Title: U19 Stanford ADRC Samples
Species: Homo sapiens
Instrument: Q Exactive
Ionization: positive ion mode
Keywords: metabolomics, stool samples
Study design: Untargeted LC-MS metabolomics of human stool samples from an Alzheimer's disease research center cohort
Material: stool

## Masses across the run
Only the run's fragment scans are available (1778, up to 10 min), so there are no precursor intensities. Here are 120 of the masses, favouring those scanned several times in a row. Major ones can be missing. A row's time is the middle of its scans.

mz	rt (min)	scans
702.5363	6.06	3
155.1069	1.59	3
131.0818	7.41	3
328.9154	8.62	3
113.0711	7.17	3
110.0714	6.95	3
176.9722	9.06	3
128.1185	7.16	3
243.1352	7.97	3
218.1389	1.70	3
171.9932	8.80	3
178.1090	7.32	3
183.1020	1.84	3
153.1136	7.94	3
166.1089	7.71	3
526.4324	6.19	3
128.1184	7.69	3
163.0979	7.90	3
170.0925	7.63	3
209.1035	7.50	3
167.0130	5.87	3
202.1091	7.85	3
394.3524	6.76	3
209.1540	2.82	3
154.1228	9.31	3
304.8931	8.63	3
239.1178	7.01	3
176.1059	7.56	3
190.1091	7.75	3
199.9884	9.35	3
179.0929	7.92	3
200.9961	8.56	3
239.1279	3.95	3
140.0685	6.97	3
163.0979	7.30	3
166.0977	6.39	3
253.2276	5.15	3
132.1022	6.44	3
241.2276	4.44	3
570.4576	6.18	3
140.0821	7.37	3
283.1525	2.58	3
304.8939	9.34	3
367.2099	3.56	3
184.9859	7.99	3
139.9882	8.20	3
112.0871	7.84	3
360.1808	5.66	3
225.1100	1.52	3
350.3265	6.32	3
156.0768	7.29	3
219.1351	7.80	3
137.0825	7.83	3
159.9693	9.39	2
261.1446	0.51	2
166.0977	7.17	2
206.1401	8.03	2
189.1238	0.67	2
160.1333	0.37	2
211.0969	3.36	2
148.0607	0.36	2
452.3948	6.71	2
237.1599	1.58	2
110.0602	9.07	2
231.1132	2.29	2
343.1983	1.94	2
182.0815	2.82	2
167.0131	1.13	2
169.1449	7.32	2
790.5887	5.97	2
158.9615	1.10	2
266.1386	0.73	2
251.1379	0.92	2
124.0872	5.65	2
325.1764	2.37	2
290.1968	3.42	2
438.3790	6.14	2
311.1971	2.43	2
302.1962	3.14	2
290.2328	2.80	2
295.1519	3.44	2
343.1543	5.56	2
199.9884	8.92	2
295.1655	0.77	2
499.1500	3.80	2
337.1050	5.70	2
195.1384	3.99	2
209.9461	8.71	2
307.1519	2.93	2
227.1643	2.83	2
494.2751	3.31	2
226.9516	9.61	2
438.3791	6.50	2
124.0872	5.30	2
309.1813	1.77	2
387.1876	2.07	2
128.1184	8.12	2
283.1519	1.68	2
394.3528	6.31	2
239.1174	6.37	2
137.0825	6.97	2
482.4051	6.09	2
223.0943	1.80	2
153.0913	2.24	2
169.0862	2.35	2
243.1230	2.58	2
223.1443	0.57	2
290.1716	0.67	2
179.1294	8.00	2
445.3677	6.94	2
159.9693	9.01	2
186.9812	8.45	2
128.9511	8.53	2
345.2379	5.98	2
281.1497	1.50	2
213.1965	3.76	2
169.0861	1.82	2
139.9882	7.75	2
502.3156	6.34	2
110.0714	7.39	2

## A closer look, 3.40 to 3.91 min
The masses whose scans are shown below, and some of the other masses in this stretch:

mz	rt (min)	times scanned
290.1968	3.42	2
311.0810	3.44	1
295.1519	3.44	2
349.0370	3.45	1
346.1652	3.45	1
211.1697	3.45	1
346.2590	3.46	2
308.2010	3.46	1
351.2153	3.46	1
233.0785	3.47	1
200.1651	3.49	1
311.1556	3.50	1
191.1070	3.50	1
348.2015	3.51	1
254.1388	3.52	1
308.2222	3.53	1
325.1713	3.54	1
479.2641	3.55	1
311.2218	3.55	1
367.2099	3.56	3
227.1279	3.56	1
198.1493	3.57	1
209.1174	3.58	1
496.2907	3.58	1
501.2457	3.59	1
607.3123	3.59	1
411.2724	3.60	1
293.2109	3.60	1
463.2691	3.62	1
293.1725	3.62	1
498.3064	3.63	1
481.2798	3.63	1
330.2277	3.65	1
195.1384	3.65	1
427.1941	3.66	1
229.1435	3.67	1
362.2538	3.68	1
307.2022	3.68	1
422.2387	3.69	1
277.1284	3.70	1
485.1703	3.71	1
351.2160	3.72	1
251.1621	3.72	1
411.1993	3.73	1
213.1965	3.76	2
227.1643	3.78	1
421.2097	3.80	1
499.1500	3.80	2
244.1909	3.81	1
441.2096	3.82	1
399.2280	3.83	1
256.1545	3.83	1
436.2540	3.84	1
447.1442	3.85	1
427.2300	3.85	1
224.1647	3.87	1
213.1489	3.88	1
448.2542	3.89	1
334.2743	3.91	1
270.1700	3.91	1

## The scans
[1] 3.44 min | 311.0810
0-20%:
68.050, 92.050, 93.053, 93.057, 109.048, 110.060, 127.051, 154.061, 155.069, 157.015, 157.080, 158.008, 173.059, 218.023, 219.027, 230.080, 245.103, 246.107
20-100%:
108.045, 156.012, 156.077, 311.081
Neutral formula C12H14N4O4S ([M+H]+); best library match Sulfadimethoxine, SMILES c1c(NS(=O)(=O)c2ccc(N)cc2)nc(OC)nc1OC. The spectrum does not separate it from Sulfadoxine (COc1ncnc(NS(=O)(=O)c2ccc(N)cc2)c1OC).
Peak assignments: 92.050 = C6H6N+; 108.045 = C6H6NO+; 110.060 = C6H8NO+; 127.051 = C5H7N2O2+; 154.061 = C6H8N3O2+; 156.012 = C6H6NO2S+; 156.077 = C6H10N3O2+; 218.023 = C6H8N3O4S+ loss of C6H7N; 245.103 = C12H13N4O2+ loss of H2O2S; 311.081 = precursor

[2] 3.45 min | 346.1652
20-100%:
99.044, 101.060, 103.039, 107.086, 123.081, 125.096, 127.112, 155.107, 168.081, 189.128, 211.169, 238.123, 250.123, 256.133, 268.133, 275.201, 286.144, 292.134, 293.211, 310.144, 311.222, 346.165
Ion formula C19H24NO5+; adduct and structure open. Estimated probability 0.99.
Peak assignments: 99.044 = C5H7O2+; 101.060 = C5H9O2+; 103.039 = C4H7O3+; 107.086 = C8H11+; 123.081 = C8H11O+; 125.096 = C8H13O+; 127.112 = C8H15O+; 155.107 = C9H15O2+; 168.081 = C12H10N+; 189.128 = C13H17O+; 238.123 = C16H16NO+; 250.123 = C17H16NO+; 256.133 = C16H18NO2+ loss of C3H6O3; 268.133 = C17H18NO2+ loss of C2H6O3; 286.144 = C17H20NO3+ loss of C2H4O2; 292.134 = C19H18NO2+ loss of 3 H2O; 310.144 = C19H20NO3+ loss of 2 H2O; 346.165 = precursor

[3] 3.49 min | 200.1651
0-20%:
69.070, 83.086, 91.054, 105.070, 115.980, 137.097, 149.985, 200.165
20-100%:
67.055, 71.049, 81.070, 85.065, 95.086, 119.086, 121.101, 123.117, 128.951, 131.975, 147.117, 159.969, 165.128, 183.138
Ion formula C11H22NO2+; adduct and structure open. Estimated probability 0.96.
Peak assignments: 67.055 = C5H7+; 69.070 = C5H9+; 71.049 = C4H7O+; 81.070 = C6H9+; 83.086 = C6H11+; 85.065 = C5H9O+; 91.054 = C7H7+; 95.086 = C7H11+; 105.070 = C8H9+; 119.086 = C9H11+; 121.101 = C9H13+; 123.117 = C9H15+ loss of C2H7NO2; 137.097 = C9H13O+; 147.117 = C11H15+ loss of 2 H2O + NH3; 165.128 = C11H17O+ loss of H2O + NH3; 183.138 = C11H19O2+ loss of NH3; 200.165 = precursor

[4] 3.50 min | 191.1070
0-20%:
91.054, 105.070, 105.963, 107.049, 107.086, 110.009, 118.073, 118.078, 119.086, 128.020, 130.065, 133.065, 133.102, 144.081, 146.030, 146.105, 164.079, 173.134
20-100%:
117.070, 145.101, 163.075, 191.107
Ion formula C12H15O2+; adduct and structure open. Estimated probability 1.00.
Peak assignments: 91.054 = C7H7+; 107.049 = C7H7O+ loss of C5H8O; 117.070 = C9H9+ loss of C3H6O2; 119.086 = C9H11+ loss of C3H4O2; 133.102 = C10H13+ loss of C2H2O2; 145.101 = C11H13+ loss of CH2O2; 163.075 = C10H11O2+ loss of C2H4; 191.107 = precursor

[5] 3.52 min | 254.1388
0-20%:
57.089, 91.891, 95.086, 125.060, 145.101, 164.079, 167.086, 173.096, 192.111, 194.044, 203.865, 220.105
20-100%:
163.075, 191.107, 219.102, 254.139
[M+NH4]+ of C13H16O4: Ibuprofen carboxy acid, CC(Cc1ccc(C(C)C(=O)O)cc1)C(=O)O. Estimated probability 0.92. Class: Phenylpropanoic acids.
Peak assignments: 125.060 = C7H9O2+; 145.101 = C11H13+; 163.075 = C10H11O2+ loss of C3H9NO2; 173.096 = C12H13O+; 191.107 = C12H15O2+ loss of CH5NO2; 219.102 = C13H15O3+ loss of H2O + NH3; 254.139 = precursor
Candidates for C13H16O4 [M+NH4]+, with the chance of each: Ibuprofen carboxy acid, CC(Cc1ccc(C(C)C(=O)O)cc1)C(=O)O: 0.92; other: 0.08

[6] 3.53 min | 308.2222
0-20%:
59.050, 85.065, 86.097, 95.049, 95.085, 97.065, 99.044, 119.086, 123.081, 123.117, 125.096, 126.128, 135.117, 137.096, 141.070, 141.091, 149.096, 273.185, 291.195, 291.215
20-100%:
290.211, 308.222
Ion formula C18H30NO3+; adduct and structure open. Estimated probability 1.00.
Peak assignments: 59.050 = C3H7O+; 85.065 = C5H9O+; 86.097 = C5H12N+; 95.049 = C6H7O+; 95.085 = C7H11+; 97.065 = C6H9O+; 99.044 = C5H7O2+; 119.086 = C9H11+; 123.081 = C8H11O+; 123.117 = C9H15+; 125.096 = C8H13O+; 126.128 = C8H16N+; 135.117 = C10H15+; 137.096 = C9H13O+; 141.070 = C11H9+; 141.091 = C8H13O2+; 149.096 = C10H13O+; 273.185 = C18H25O2+ loss of H2O + NH3; 290.211 = C18H28NO2+ loss of H2O; 291.195 = C18H27O3+ loss of NH3; 308.222 = precursor

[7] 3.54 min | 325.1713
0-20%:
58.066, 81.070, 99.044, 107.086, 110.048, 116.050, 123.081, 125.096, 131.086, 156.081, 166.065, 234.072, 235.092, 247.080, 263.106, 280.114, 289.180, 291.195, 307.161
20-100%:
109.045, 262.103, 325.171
[M+H]+ of C20H21FN2O. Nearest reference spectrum Citalopram, CN(C)CCCC1(c2ccc(F)cc2)OCc2cc(C#N)ccc21; the fit is partial, so an isomer is as likely. (Benzenoids / Benzene and substituted derivatives).
Peak assignments: 58.066 = C3H8N+; 109.045 = C7H6F+; 116.050 = C8H6N+; 156.081 = C11H10N+; 166.065 = C12H8N+; 235.092 = C17H12F+ loss of C3H10N2O; 262.103 = C18H13FN+; 280.114 = C18H15FNO+ loss of C2H7N; 307.161 = C20H20FN2+ loss of H2O; 325.171 = precursor

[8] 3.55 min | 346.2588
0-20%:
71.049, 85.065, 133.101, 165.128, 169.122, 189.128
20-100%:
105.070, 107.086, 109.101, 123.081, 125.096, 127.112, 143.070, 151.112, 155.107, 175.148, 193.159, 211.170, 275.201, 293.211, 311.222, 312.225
Ion C18H36NO5+, likely [M+NH4]+ of C18H32O5; structure open. Estimated probability 0.92.
Peak assignments: 71.049 = C4H7O+; 85.065 = C5H9O+; 105.070 = C8H9+; 107.086 = C8H11+; 109.101 = C8H13+; 123.081 = C8H11O+; 125.096 = C8H13O+; 127.112 = C8H15O+; 133.101 = C10H13+; 143.070 = C7H11O3+; 151.112 = C10H15O+; 155.107 = C9H15O2+; 165.128 = C11H17O+; 169.122 = C10H17O2+; 175.148 = C13H19+; 189.128 = C13H17O+; 211.170 = C13H23O2+; 275.201 = C18H27O2+; 293.211 = C18H29O3+ loss of 2 H2O + NH3; 311.222 = C18H31O4+ loss of H2O + NH3

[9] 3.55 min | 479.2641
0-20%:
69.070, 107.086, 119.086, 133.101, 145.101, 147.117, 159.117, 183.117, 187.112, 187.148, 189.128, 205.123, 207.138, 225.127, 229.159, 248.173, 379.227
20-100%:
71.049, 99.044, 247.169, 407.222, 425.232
Ion formula C26H39O8+; adduct and structure open. Estimated probability 0.99.
Peak assignments: 69.070 = C5H9+; 71.049 = C4H7O+; 99.044 = C5H7O2+; 107.086 = C8H11+; 119.086 = C9H11+; 133.101 = C10H13+; 145.101 = C11H13+; 147.117 = C11H15+; 159.117 = C12H15+; 183.117 = C14H15+; 187.112 = C13H15O+; 187.148 = C14H19+; 189.128 = C13H17O+; 205.123 = C13H17O2+; 207.138 = C13H19O2+; 225.127 = C16H17O+; 229.159 = C16H21O+; 247.169 = C16H23O2+; 379.227 = C25H31O3+; 407.222 = C26H31O4+; 425.232 = C26H33O5+ loss of 3 H2O

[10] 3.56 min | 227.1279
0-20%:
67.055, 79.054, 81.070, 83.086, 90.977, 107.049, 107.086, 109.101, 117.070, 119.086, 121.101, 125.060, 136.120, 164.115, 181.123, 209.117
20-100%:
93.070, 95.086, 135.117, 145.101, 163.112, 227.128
Ion formula C12H19O4+; adduct and structure open. Estimated probability 1.00.
Peak assignments: 67.055 = C5H7+; 79.054 = C6H7+; 81.070 = C6H9+; 83.086 = C6H11+; 93.070 = C7H9+; 95.086 = C7H11+; 107.049 = C7H7O+; 107.086 = C8H11+; 109.101 = C8H13+; 117.070 = C9H9+; 119.086 = C9H11+; 121.101 = C9H13+; 125.060 = C7H9O2+; 135.117 = C10H15+ loss of C2H4O4; 145.101 = C11H13+; 163.112 = C11H15O+ loss of CH2O2 + H2O; 181.123 = C11H17O2+ loss of CH2O2; 209.117 = C12H17O3+ loss of H2O; 227.128 = precursor

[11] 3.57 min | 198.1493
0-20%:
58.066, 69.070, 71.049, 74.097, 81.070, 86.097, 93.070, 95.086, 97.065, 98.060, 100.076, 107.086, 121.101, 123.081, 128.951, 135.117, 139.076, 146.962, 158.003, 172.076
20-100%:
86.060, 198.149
Ion formula probably C11H20NO2+. Estimated probability 0.59.
Peak assignments: 58.066 = C3H8N+; 69.070 = C5H9+; 71.049 = C4H7O+; 74.097 = C4H12N+; 81.070 = C6H9+; 86.060 = C4H8NO+; 86.097 = C5H12N+; 93.070 = C7H9+; 95.086 = C7H11+; 97.065 = C6H9O+; 98.060 = C5H8NO+; 100.076 = C5H10NO+ loss of C6H10O; 107.086 = C8H11+ loss of C3H9NO2; 121.101 = C9H13+ loss of C2H7NO2; 123.081 = C8H11O+ loss of C3H9NO; 135.117 = C10H15+ loss of CH5NO2; 139.076 = C8H11O2+ loss of C3H9N; 198.149 = precursor

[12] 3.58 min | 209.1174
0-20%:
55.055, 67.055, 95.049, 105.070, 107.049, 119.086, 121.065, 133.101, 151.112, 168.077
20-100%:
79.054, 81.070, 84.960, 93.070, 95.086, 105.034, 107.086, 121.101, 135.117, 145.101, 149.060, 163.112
Ion formula C12H17O3+; adduct and structure open. Estimated probability 1.00.
Peak assignments: 55.055 = C4H7+; 67.055 = C5H7+; 79.054 = C6H7+; 81.070 = C6H9+; 93.070 = C7H9+; 95.049 = C6H7O+; 95.086 = C7H11+; 105.034 = C7H5O+; 105.070 = C8H9+; 107.049 = C7H7O+; 107.086 = C8H11+; 119.086 = C9H11+ loss of C3H6O3; 121.065 = C8H9O+ loss of C4H8O2; 121.101 = C9H13+ loss of C3H4O3; 133.101 = C10H13+ loss of C2H4O3; 135.117 = C10H15+ loss of C2H2O3; 145.101 = C11H13+ loss of CH2O2 + H2O; 149.060 = C9H9O2+ loss of C3H8O; 151.112 = C10H15O+ loss of C2H2O2; 163.112 = C11H15O+ loss of CH2O2

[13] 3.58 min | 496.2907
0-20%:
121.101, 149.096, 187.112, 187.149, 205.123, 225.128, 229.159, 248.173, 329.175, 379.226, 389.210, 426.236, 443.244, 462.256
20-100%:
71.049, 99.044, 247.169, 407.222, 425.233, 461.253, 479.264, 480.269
Ion C26H42NO8+, likely [M+NH4]+ of C26H38O8; structure open. Estimated probability 0.98.
Peak assignments: 71.049 = C4H7O+; 99.044 = C5H7O2+; 121.101 = C9H13+; 149.096 = C10H13O+; 187.112 = C13H15O+; 187.149 = C14H19+; 205.123 = C13H17O2+; 225.128 = C16H17O+; 229.159 = C16H21O+; 247.169 = C16H23O2+; 379.226 = C25H31O3+; 407.222 = C26H31O4+; 425.233 = C26H33O5+; 443.244 = C26H35O6+ loss of 2 H2O + NH3; 461.253 = C26H37O7+ loss of H2O + NH3; 479.264 = C26H39O8+ loss of NH3

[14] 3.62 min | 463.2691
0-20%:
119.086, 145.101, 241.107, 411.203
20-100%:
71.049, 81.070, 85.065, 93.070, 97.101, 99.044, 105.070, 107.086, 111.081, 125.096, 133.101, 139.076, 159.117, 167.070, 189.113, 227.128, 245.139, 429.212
Ion formula C26H39O7+; adduct and structure open. Estimated probability 0.94.
Peak assignments: 71.049 = C4H7O+; 81.070 = C6H9+; 85.065 = C5H9O+; 93.070 = C7H9+; 97.101 = C7H13+; 99.044 = C5H7O2+; 105.070 = C8H9+; 107.086 = C8H11+; 111.081 = C7H11O+; 119.086 = C9H11+; 125.096 = C8H13O+; 133.101 = C10H13+; 139.076 = C8H11O2+; 145.101 = C11H13+; 159.117 = C12H15+; 167.070 = C9H11O3+; 189.113 = C9H17O4+; 227.128 = C12H19O4+; 241.107 = C12H17O5+; 245.139 = C12H21O5+

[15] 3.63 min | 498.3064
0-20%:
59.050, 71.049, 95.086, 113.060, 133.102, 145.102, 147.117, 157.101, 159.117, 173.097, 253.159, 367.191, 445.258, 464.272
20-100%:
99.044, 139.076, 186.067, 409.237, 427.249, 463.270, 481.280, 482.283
Ion C26H44NO8+, likely [M+NH4]+ of C26H40O8; structure open. Estimated probability 0.86.
Peak assignments: 59.050 = C3H7O+; 71.049 = C4H7O+; 95.086 = C7H11+; 99.044 = C5H7O2+; 113.060 = C6H9O2+; 133.102 = C10H13+; 139.076 = C8H11O2+; 145.102 = C11H13+; 147.117 = C11H15+; 157.101 = C12H13+; 159.117 = C12H15+; 173.097 = C12H13O+; 253.159 = C18H21O+; 367.191 = C23H27O4+; 409.237 = C26H33O4+; 427.249 = C26H35O5+; 445.258 = C26H37O6+ loss of 2 H2O + NH3; 463.270 = C26H39O7+ loss of H2O + NH3; 481.280 = C26H41O8+ loss of NH3

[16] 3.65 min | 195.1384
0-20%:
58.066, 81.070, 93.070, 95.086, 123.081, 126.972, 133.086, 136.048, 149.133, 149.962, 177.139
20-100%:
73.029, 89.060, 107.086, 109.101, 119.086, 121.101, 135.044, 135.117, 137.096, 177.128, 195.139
Ion formula C12H19O2+; adduct and structure open. Estimated probability 1.00.
Peak assignments: 73.029 = C3H5O2+; 81.070 = C6H9+; 93.070 = C7H9+; 95.086 = C7H11+; 107.086 = C8H11+ loss of C4H8O2; 109.101 = C8H13+ loss of C4H6O2; 119.086 = C9H11+ loss of C3H8O2; 121.101 = C9H13+ loss of C3H6O2; 123.081 = C8H11O+ loss of C4H8O; 135.117 = C10H15+ loss of C2H4O2; 137.096 = C9H13O+ loss of C3H6O; 149.133 = C11H17+ loss of CH2O2; 177.128 = C12H17O+ loss of H2O; 195.139 = precursor

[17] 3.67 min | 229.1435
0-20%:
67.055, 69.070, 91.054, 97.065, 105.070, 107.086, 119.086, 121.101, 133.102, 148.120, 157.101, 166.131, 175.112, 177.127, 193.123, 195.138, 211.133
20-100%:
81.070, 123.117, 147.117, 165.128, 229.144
[M+H]+ of C12H20O4. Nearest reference: FA 12:2;O2; the fit is partial. Belongs to fatty acid.
Peak assignments: 67.055 = C5H7+; 69.070 = C5H9+; 81.070 = C6H9+; 91.054 = C7H7+; 97.065 = C6H9O+; 105.070 = C8H9+; 107.086 = C8H11+; 119.086 = C9H11+; 121.101 = C9H13+; 123.117 = C9H15+; 133.102 = C10H13+; 147.117 = C11H15+; 157.101 = C12H13+; 165.128 = C11H17O+ loss of CH2O2 + H2O; 175.112 = C12H15O+ loss of 3 H2O; 193.123 = C12H17O2+ loss of 2 H2O; 229.144 = precursor

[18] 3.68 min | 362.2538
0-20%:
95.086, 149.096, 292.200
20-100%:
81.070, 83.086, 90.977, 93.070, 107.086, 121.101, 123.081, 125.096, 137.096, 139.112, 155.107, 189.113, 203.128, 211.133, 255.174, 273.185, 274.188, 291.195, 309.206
Ion C18H36NO6+, likely [M+NH4]+ of C18H32O6; structure open. Estimated probability 0.97.
Peak assignments: 81.070 = C6H9+; 83.086 = C6H11+; 93.070 = C7H9+; 95.086 = C7H11+; 107.086 = C8H11+; 121.101 = C9H13+; 123.081 = C8H11O+; 125.096 = C8H13O+; 137.096 = C9H13O+; 139.112 = C9H15O+; 149.096 = C10H13O+; 155.107 = C9H15O2+; 189.113 = C9H17O4+; 203.128 = C10H19O4+; 273.185 = C18H25O2+; 291.195 = C18H27O3+; 309.206 = C18H29O4+ loss of 2 H2O + NH3
Candidates for C18H32O6 [M+NH4]+, with the chance of each: delta14-10-PhytoF, CCC(O)C=CC1OC(C(O)CCCCCCCC(=O)O)CC1O: 0.15; delta14-9-PhytoF, CCC(O)C=CC(O)C1CC(O)C(CCCCCCCC(=O)O)O1: 0.07; FA 18:2+4O, CCC(O)C1CC(O)C(C=CC(O)CCCCCCCC(=O)O)O1: 0.04; 9-hydroxy-10-oxooctadecanedioic acid, O=C(O)CCCCCCCC(=O)C(O)CCCCCCCC(=O)O: 0.03; other: 0.71

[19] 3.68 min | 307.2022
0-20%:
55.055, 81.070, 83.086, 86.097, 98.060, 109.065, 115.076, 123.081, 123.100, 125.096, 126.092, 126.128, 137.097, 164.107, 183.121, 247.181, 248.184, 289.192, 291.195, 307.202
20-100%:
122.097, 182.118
Ion formula probably C17H27N2O3+. Estimated probability 0.51.
Peak assignments: 86.097 = C5H12N+; 122.097 = C8H12N+; 126.092 = C7H12NO+; 126.128 = C8H16N+; 164.107 = C10H14NO+; 182.118 = C10H16NO2+; 247.181 = C15H23N2O+ loss of C2H4O2; 307.202 = precursor

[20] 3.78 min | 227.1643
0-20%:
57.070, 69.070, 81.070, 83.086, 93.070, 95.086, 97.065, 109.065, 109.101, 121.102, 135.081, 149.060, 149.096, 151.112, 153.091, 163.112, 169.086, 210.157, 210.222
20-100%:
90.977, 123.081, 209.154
Ion C13H23O3+, likely [M+H]+ of C13H22O3; structure open. Estimated probability 0.98.
Peak assignments: 57.070 = C4H9+; 69.070 = C5H9+; 81.070 = C6H9+; 83.086 = C6H11+; 93.070 = C7H9+; 97.065 = C6H9O+; 109.065 = C7H9O+; 109.101 = C8H13+; 121.102 = C9H13+; 123.081 = C8H11O+; 149.096 = C10H13O+; 151.112 = C10H15O+ loss of C3H8O2; 153.091 = C9H13O2+ loss of C4H10O; 163.112 = C11H15O+; 169.086 = C9H13O3+ loss of C4H10; 209.154 = C13H21O2+ loss of H2O

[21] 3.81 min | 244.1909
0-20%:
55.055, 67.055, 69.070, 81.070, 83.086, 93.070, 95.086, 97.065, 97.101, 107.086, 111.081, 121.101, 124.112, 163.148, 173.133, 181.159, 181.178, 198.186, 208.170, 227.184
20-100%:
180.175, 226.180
Ion C13H26NO3+, likely [M+H]+ of C13H25NO3; structure open. Estimated probability 0.98. Class: Fatty Acyls.
Peak assignments: 81.070 = C6H9+; 83.086 = C6H11+; 95.086 = C7H11+; 97.101 = C7H13+; 107.086 = C8H11+; 121.101 = C9H13+; 163.148 = C12H19+; 173.133 = C13H17+; 180.175 = C12H22N+ loss of CH2O2 + H2O; 181.159 = C12H21O+ loss of CH5NO2; 198.186 = C12H24NO+ loss of CH2O2; 208.170 = C13H22NO+ loss of 2 H2O; 226.180 = C13H24NO2+ loss of H2O
Candidates for C13H25NO3 [M+H]+, with the chance of each: 13-amino-13-oxotridecanoic acid, NC(=O)CCCCCCCCCCCC(=O)O (in silico): 0.21; other: 0.79

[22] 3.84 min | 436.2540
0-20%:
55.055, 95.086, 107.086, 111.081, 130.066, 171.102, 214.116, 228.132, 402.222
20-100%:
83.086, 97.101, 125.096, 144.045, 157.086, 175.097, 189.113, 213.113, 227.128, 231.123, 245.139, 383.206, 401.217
Ion formula C20H38NO9+; adduct and structure open. Estimated probability 0.99. Class: Glycerolipids.
Peak assignments: 55.055 = C4H7+; 83.086 = C6H11+; 95.086 = C7H11+; 97.101 = C7H13+; 107.086 = C8H11+; 111.081 = C7H11O+; 125.096 = C8H13O+; 157.086 = C8H13O3+; 171.102 = C9H15O3+; 175.097 = C8H15O4+; 189.113 = C9H17O4+; 213.113 = C11H17O4+; 227.128 = C12H19O4+; 231.123 = C11H19O5+; 245.139 = C12H21O5+; 383.206 = C20H31O7+ loss of 2 H2O + NH3; 401.217 = C20H33O8+ loss of H2O + NH3

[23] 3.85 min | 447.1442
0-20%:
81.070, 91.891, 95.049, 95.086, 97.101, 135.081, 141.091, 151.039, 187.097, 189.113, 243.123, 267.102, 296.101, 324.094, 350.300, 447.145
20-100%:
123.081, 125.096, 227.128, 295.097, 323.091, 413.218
Candidate ion formulas, none certain: C26H23O7+ 0.68. If C26H23O7+: fragments: 323.091 C19H15O5+, 295.097 C18H15O4+, 267.102 C17H15O3+, 151.039 C8H7O3+, 141.091 C8H13O2+, 135.081 C9H11O+, 125.096 C8H13O+, 123.081 C8H11O+, 97.101 C7H13+, 95.086 C7H11+, 95.049 C6H7O+, 81.070 C6H9+.

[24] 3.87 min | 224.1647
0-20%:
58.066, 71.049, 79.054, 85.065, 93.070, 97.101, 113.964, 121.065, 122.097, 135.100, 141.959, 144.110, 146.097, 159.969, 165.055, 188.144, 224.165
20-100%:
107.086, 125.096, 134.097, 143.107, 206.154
Ion formula C13H22NO2+; adduct and structure open. Estimated probability 1.00.
Peak assignments: 58.066 = C3H8N+; 71.049 = C4H7O+; 79.054 = C6H7+; 85.065 = C5H9O+; 93.070 = C7H9+; 97.101 = C7H13+; 107.086 = C8H11+; 121.065 = C8H9O+; 122.097 = C8H12N+; 125.096 = C8H13O+ loss of C5H9NO; 134.097 = C9H12N+ loss of C4H10O2; 143.107 = C8H15O2+ loss of C5H7N; 146.097 = C10H12N+; 188.144 = C13H18N+ loss of 2 H2O; 206.154 = C13H20NO+ loss of H2O; 224.165 = precursor

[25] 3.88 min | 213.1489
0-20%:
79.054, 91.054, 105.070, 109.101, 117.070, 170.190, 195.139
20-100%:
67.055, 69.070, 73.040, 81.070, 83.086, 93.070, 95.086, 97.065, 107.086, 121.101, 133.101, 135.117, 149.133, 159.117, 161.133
Ion formula C12H21O3+; adduct and structure open. Estimated probability 1.00.
Peak assignments: 67.055 = C5H7+; 69.070 = C5H9+; 79.054 = C6H7+; 81.070 = C6H9+; 83.086 = C6H11+; 91.054 = C7H7+; 93.070 = C7H9+; 95.086 = C7H11+; 97.065 = C6H9O+; 105.070 = C8H9+; 107.086 = C8H11+; 109.101 = C8H13+; 117.070 = C9H9+; 121.101 = C9H13+ loss of C3H8O3; 133.101 = C10H13+; 135.117 = C10H15+ loss of C2H6O3; 149.133 = C11H17+ loss of CH2O2 + H2O; 159.117 = C12H15+ loss of 3 H2O; 195.139 = C12H19O2+ loss of H2O

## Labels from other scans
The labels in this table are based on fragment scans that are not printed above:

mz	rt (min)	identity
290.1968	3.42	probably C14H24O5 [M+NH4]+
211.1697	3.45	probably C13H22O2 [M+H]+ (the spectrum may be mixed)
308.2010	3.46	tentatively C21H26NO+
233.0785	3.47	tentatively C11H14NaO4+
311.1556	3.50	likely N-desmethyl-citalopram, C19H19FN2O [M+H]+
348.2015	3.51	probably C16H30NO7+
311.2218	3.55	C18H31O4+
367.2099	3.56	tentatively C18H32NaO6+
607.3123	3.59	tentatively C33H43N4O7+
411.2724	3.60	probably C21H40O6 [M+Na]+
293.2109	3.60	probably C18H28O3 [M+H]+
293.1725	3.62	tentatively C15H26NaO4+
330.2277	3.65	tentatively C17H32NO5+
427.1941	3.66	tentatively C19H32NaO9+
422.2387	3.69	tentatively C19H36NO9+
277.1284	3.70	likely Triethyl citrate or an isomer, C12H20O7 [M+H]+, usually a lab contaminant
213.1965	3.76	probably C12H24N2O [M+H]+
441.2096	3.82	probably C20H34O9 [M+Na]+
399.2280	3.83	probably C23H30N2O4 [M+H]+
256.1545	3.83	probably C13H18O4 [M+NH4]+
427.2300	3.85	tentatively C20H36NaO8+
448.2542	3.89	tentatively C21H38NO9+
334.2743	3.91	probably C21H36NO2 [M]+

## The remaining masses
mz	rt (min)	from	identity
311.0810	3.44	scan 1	putatively Sulfadimethoxine or an isomer, C12H14N4O4S [M+H]+, often an added standard
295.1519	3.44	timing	probably [M+Na]+ of the molecule that gives 290.1968 (C14H24O5)
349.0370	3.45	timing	probably [M+K]+ of the molecule that gives 311.0810 (putatively Sulfadimethoxine or an isomer), often an added standard
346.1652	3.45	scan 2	C19H24NO5+
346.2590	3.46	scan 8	probably C18H32O5 [M+NH4]+
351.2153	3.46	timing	probably [M+Na]+ of the molecule that gives 346.2590 (C18H32O5)
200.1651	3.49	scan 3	C11H22NO2+
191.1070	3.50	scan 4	C12H15O2+
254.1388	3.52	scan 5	Ibuprofen carboxy acid, C13H16O4 [M+NH4]+
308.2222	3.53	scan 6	C18H30NO3+
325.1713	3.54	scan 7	tentatively Citalopram or an isomer, C20H21FN2O [M+H]+
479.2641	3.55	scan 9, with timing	probably [M+H]+ of the molecule that gives 496.2907 (C26H38O8)
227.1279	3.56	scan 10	C12H19O4+
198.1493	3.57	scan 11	tentatively C11H20NO2+
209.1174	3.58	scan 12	C12H17O3+
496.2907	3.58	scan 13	probably C26H38O8 [M+NH4]+
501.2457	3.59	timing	probably [M+Na]+ of the molecule that gives 496.2907 (C26H38O8)
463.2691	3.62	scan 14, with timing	probably [M+H-H2O]+ of the molecule that gives 498.3064 (C26H40O8)
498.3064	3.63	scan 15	probably C26H40O8 [M+NH4]+
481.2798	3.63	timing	probably [M+H]+ of the molecule that gives 498.3064 (C26H40O8)
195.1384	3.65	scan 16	C12H19O2+
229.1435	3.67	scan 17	tentatively FA 12:2;O2 or an isomer, C12H20O4 [M+H]+
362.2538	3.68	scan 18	probably C18H32O6 [M+NH4]+
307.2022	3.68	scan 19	tentatively C17H27N2O3+
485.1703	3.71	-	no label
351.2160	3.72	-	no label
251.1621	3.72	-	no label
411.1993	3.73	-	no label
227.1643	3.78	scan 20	probably C13H22O3 [M+H]+
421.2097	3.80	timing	probably [M+Na]+ of the molecule that gives 399.2280 (C23H30N2O4)
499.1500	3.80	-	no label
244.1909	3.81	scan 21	probably C13H25NO3 [M+H]+
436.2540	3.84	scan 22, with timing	probably [M+NH4]+ of the molecule that gives 441.2096 (C20H34O9)
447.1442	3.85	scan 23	no label
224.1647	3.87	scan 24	C13H22NO2+
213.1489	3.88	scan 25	C12H21O3+
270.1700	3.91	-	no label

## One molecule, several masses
- At 3.42 min, 2 masses probably come from one molecule, C14H24O5: 290.1968 [M+NH4]+ and 295.1519 [M+Na]+.
- At 3.44 min, 2 masses probably come from one molecule, putatively Sulfadimethoxine or an isomer (C12H14N4O4S), often an added standard: 311.0810 [M+H]+ and 349.0370 [M+K]+.
- At 3.46 min, 2 masses probably come from one molecule, C18H32O5: 346.2590 [M+NH4]+ and 351.2153 [M+Na]+.
- At 3.58 min, 3 masses probably come from one molecule, C26H38O8: 496.2907 [M+NH4]+, 479.2641 [M+H]+ and 501.2457 [M+Na]+.
- At 3.63 min, 3 masses probably come from one molecule, C26H40O8: 498.3064 [M+NH4]+, 481.2798 [M+H]+ and 463.2691 [M+H-H2O]+.
- At 3.82 min, 2 masses probably come from one molecule, C20H34O9: 441.2096 [M+Na]+ and 436.2540 [M+NH4]+.
- At 3.83 min, 2 masses probably come from one molecule, C23H30N2O4: 399.2280 [M+H]+ and 421.2097 [M+Na]+.